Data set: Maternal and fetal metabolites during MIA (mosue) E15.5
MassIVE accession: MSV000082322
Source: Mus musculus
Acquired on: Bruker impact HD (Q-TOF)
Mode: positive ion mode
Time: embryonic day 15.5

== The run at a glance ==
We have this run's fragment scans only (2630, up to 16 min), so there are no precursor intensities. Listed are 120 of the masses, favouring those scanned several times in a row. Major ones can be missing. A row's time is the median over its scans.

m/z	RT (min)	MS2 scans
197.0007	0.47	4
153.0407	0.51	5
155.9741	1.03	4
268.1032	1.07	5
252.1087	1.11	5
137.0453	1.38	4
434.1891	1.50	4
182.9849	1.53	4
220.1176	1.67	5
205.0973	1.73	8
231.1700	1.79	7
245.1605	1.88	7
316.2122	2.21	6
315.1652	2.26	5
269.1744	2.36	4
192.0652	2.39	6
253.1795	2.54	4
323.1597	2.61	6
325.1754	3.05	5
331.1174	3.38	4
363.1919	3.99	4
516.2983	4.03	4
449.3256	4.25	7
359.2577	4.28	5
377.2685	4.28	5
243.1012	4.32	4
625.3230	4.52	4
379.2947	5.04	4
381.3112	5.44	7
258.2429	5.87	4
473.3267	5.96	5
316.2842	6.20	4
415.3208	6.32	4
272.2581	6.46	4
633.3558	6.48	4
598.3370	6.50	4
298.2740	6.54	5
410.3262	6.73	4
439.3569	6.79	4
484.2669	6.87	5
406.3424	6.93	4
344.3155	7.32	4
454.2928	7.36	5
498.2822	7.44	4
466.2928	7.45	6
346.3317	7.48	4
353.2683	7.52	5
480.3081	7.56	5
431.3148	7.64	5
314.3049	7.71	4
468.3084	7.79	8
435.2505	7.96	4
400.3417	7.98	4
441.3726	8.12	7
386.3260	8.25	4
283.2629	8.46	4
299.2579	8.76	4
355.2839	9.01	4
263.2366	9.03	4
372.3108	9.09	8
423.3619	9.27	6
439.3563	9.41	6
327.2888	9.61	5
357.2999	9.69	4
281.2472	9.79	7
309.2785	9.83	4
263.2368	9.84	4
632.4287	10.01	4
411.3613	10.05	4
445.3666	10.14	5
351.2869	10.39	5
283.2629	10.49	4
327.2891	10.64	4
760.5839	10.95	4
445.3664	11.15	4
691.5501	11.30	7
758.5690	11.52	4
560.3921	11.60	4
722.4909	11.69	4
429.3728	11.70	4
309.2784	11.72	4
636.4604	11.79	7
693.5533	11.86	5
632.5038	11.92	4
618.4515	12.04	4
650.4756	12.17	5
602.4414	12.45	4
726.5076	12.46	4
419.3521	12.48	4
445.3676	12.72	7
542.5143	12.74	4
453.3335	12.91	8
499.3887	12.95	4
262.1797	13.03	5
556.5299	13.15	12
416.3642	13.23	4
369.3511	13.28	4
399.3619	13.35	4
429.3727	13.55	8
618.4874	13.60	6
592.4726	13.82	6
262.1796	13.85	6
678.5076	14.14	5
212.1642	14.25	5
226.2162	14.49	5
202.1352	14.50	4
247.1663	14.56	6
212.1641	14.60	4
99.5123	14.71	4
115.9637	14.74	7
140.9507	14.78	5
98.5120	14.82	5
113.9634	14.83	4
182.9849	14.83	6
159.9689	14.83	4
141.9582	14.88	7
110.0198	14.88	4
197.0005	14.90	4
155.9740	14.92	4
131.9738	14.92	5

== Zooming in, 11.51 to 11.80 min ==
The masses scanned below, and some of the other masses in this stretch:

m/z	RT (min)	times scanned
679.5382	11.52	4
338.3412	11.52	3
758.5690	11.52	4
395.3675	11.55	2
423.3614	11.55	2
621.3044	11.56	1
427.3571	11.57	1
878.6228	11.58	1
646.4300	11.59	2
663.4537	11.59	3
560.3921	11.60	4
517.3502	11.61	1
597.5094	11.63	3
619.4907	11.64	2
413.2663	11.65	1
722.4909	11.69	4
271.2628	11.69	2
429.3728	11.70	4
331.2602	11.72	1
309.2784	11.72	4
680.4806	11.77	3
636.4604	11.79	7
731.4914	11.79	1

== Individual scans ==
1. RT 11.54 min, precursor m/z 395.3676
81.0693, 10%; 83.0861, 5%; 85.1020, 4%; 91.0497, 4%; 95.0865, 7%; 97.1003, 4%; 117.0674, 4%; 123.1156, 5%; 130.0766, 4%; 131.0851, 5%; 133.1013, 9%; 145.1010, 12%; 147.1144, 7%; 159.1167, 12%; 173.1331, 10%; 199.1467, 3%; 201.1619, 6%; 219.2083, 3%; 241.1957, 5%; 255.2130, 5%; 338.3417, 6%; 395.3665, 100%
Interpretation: Peaks explained: 173.1331 C13H17+, 159.1167 C12H15+, 145.1010 C11H13+, 133.1013 C10H13+, 83.0861 C6H11+, 81.0693 C6H9+. Ion formula probably C29H47+.

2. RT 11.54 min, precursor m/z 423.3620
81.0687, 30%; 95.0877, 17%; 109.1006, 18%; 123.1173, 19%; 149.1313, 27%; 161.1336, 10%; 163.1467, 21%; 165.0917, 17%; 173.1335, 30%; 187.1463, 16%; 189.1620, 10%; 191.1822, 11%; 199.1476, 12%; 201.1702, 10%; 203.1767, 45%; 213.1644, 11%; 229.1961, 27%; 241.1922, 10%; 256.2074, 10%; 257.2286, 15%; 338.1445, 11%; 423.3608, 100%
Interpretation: Small ions: 109.1006 C8H13+.

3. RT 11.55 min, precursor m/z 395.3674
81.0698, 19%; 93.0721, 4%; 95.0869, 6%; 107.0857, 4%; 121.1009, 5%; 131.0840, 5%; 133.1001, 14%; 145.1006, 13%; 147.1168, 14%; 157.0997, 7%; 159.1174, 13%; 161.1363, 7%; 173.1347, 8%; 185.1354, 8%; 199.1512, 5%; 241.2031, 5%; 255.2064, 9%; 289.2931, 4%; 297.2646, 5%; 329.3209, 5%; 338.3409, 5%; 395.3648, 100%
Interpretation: Small ions: 147.1168 C11H15+, 145.1006 C11H13+, 121.1009 C9H13+, 107.0857 C8H11+, 81.0698 C6H9+.

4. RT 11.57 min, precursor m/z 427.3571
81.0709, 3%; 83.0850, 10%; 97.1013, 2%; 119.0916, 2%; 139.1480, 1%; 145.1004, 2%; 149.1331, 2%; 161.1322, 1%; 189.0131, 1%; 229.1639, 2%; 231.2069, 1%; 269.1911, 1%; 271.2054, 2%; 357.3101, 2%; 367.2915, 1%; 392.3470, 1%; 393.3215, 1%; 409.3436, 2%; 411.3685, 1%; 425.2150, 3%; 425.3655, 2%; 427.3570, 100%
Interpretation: Composition C29H47O2+; not identified further.

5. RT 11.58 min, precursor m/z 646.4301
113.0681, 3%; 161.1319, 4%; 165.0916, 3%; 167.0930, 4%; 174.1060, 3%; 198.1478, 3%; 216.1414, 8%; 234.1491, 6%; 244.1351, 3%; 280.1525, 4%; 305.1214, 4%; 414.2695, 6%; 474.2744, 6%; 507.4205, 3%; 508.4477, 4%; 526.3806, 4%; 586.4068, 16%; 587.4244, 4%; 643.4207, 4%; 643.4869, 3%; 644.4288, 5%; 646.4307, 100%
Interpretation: Small ions: 161.1319 C12H17+.

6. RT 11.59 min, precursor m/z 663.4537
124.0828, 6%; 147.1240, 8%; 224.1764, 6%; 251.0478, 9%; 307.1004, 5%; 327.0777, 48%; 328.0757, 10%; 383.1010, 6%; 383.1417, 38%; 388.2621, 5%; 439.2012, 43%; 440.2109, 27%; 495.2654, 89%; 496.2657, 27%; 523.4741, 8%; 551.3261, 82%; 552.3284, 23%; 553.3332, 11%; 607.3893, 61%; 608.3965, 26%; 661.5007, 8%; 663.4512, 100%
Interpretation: Losses: C4H8 (butene) to 607.3893. [M+H]+ of C42H63O4P. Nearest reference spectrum Tris(2,4-di-tert-butylphenyl)phosphate, c1cc(OP(=O)(Oc2ccc(C(C)(C)C)cc2C(C)(C)C)Oc2ccc(C(C)(C)C)cc2C(C)(C)C)c(C(C)(C)C)cc1C(C)(C)C; the fit is partial, so an isomer is as likely. Belongs to Organic phosphoric acids and derivatives.

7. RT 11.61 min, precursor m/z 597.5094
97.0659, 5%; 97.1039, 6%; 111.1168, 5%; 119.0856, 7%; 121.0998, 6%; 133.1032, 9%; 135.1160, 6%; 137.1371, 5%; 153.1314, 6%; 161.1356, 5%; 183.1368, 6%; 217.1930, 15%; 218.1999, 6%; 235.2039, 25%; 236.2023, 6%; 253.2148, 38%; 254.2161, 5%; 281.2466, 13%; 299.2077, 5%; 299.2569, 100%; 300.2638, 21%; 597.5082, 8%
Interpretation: Possibly a dimer of the ion at 299.2569. Small ions: 135.1160 C10H15+, 119.0856 C9H11+.

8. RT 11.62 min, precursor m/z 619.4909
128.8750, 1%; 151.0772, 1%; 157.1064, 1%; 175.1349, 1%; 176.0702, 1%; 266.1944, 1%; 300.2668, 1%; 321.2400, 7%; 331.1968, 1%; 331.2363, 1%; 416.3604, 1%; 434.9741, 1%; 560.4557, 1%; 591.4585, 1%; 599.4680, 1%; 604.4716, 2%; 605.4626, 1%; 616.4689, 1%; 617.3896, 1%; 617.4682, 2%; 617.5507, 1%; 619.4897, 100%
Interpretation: Precursor loses C2H4 to 591.4585. Ion formula probably C36H68NaO6+. This ion alone may not settle the call.

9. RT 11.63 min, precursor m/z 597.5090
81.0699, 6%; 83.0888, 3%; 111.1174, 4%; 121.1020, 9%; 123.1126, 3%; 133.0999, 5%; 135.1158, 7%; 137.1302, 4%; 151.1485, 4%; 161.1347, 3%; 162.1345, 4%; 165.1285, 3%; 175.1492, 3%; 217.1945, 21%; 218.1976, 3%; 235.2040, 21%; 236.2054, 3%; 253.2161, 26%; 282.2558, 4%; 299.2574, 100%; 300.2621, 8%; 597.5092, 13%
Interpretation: Peaks explained: 299.2574 C18H35O3+, 253.2161 C16H29O2+, 217.1945 C16H25+, 151.1485 C11H19+, 135.1158 C10H15+, 81.0699 C6H9+. Ion formula probably C36H69O6+. (p = 0.81)

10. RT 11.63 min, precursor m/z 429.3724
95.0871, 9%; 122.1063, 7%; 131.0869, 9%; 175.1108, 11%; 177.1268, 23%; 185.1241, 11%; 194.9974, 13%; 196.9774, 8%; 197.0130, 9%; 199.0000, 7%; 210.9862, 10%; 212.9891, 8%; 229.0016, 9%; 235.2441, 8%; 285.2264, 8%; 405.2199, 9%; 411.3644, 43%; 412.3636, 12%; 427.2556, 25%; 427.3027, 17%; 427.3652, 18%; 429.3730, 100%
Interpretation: Ion formula probably C29H49O2+.

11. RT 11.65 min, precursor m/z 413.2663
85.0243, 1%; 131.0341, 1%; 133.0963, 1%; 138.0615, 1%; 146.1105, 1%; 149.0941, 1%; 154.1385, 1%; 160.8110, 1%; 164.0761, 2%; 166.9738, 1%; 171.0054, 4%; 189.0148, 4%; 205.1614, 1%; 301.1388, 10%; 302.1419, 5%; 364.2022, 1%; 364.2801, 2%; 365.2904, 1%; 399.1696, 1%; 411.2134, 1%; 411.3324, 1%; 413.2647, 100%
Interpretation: Composition C24H38NaO4+; not identified further.

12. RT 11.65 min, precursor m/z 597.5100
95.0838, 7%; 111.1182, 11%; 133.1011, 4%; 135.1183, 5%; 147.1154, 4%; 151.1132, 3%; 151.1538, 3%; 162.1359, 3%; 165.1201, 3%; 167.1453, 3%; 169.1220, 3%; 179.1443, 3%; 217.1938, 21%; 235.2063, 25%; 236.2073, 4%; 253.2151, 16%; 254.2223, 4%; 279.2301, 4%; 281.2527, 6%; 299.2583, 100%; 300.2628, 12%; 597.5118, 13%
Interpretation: Assigned ions: 299.2583 C18H35O3+, 253.2151 C16H29O2+, 217.1938 C16H25+. Ion formula probably C36H69O6+. (p = 0.81)

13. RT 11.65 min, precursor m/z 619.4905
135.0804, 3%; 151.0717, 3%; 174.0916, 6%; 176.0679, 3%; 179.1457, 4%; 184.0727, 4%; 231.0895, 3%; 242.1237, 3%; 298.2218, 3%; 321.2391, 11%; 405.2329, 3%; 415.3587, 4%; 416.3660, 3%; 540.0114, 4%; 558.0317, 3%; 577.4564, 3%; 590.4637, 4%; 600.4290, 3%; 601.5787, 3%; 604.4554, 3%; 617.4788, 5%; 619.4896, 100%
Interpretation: Small ions: 135.0804 C9H11O+.

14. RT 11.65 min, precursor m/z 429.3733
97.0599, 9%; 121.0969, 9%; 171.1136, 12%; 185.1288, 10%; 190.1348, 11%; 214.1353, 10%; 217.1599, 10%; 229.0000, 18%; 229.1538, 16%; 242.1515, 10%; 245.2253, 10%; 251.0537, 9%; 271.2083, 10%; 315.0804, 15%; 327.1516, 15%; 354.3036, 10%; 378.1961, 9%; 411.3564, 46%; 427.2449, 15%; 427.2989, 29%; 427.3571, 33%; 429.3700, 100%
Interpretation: Composition C29H49O2+; not identified further. A better scan would help confirm this.

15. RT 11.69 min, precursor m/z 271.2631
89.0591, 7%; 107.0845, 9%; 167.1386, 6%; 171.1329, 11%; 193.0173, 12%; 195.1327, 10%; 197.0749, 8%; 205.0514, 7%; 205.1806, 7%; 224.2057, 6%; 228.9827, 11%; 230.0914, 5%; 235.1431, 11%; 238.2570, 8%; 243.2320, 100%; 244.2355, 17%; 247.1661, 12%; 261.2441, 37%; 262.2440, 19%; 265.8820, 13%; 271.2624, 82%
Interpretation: Precursor loses C2H4 to 243.2320. [M+H]+ of C17H34O2; a weak lead is Ethyl pentadecanoate, CCCCCCCCCCCCCCC(=O)OCC or something close to it.

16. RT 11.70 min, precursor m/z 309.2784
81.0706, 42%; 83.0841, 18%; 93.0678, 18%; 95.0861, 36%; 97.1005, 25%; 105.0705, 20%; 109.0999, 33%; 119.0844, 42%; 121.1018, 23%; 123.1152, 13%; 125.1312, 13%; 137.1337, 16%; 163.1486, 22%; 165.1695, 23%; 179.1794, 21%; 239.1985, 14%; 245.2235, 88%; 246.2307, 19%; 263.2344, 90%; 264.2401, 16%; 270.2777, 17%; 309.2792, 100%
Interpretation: Ion formula probably C20H37O2+. This spectrum alone may not be enough to confirm it.

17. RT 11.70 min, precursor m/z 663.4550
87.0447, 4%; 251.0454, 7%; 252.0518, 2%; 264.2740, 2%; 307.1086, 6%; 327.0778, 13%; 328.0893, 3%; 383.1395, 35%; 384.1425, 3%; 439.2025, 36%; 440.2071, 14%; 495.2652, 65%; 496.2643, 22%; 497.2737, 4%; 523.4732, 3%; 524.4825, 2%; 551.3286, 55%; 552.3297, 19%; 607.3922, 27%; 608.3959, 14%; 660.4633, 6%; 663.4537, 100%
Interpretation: Fragments: 551.3286 C34H48O4P+, 495.2652 C30H40O4P+, 439.2025 C26H32O4P+, 383.1395 C22H24O4P+. Tris(2,4-di-tert-butylphenyl)phosphate, C42H63O4P, [M+H]+, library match (level 2). SMILES CC(C)(C)c1ccc(OP(=O)(Oc2ccc(C(C)(C)C)cc2C(C)(C)C)Oc2ccc(C(C)(C)C)cc2C(C)(C)C)c(C(C)(C)C)c1

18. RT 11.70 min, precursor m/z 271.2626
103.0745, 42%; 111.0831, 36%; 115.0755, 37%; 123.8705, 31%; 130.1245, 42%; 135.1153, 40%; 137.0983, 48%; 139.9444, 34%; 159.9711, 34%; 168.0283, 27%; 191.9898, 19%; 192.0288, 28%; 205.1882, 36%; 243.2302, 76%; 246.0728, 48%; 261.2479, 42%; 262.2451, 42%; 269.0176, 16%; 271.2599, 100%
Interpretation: Precursor loses C2H4 to 243.2302. Peaks explained: 115.0755 C6H11O2+, 103.0745 C5H11O2+. Likely formula C17H34O2 ([M+H]+, ion C17H35O2+).

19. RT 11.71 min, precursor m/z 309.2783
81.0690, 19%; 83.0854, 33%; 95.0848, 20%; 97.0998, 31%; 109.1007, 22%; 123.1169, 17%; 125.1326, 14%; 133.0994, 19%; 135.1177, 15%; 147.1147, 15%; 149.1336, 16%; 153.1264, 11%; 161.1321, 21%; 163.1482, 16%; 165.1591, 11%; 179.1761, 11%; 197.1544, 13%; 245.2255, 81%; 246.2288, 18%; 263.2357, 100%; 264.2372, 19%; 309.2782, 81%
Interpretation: Likely formula C20H36O2 ([M+H]+, ion C20H37O2+). (p = 0.96) Likely class: Fatty Acyls.

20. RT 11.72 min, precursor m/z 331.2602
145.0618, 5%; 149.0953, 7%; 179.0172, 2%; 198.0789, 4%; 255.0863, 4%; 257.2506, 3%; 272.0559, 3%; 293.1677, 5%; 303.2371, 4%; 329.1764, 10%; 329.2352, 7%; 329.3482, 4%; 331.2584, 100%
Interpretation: Elutes with scan 19, and together they fit one molecule, C20H36O2, as [M+H]+ there and [M+Na]+ here. That would make the ion C20H36NaO2+.

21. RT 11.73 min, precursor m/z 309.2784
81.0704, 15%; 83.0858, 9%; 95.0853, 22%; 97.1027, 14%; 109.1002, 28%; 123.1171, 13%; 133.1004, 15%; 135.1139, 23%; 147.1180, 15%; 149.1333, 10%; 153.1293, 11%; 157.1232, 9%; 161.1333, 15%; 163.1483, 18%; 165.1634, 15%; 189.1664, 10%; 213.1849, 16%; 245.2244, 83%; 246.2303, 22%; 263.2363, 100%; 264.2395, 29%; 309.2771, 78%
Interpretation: Precursor loses C2H6O to 263.2363. Small ions: 165.1634 C12H21+, 163.1483 C12H19+, 123.1171 C9H15+, 95.0853 C7H11+, 83.0858 C6H11+.

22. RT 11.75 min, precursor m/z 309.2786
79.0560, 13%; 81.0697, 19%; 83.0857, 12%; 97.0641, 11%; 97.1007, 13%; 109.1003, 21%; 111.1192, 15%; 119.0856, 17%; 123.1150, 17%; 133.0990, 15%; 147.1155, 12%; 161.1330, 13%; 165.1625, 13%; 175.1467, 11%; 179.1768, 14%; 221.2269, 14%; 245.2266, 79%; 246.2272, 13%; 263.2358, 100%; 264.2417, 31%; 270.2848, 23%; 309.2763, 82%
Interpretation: Precursor loses C2H6O to 263.2358. Small ions: 97.1007 C7H13+, 83.0857 C6H11+, 81.0697 C6H9+.

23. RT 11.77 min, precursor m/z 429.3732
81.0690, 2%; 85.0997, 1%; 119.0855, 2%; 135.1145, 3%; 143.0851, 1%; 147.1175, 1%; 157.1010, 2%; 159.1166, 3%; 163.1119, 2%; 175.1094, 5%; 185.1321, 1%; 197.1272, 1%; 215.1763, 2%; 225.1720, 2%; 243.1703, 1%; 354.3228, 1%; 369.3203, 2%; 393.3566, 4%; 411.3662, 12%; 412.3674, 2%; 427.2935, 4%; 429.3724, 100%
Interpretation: Composition C29H49O2+; not identified further. A better scan would help confirm this.

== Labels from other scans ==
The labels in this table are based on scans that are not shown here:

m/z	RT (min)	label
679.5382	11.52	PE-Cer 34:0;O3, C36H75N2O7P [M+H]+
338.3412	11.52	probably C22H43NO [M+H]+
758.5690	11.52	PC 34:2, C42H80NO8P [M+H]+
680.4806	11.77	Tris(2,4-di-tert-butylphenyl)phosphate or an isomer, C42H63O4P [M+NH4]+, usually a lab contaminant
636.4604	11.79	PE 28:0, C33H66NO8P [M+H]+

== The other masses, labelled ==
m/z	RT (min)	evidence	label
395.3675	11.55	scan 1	tentatively C29H47+
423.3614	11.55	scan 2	unassigned
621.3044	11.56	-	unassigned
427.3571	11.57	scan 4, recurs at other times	probably C29H47O2+ (perhaps background, or a peak's tail)
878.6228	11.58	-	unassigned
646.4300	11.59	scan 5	unassigned
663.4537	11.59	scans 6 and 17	putatively Tris(2,4-di-tert-butylphenyl)phosphate, C42H63O4P [M+H]+, usually a lab contaminant
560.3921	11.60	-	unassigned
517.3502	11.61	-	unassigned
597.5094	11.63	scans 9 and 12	tentatively C36H69O6+
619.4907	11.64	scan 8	tentatively C36H68NaO6+
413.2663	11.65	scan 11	probably C24H38NaO4+
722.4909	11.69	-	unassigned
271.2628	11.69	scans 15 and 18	tentatively Ethyl pentadecanoate or an isomer, C17H34O2 [M+H]+
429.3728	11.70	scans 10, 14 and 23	tentatively C29H49O2+
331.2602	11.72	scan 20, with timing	probably [M+Na]+ of the molecule that gives 309.2784 (C20H36O2)
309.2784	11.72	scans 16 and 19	probably C20H36O2 [M+H]+
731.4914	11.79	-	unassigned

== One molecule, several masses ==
- At 11.72 min, 2 masses probably come from one molecule, C20H36O2: 309.2784 [M+H]+ and 331.2602 [M+Na]+.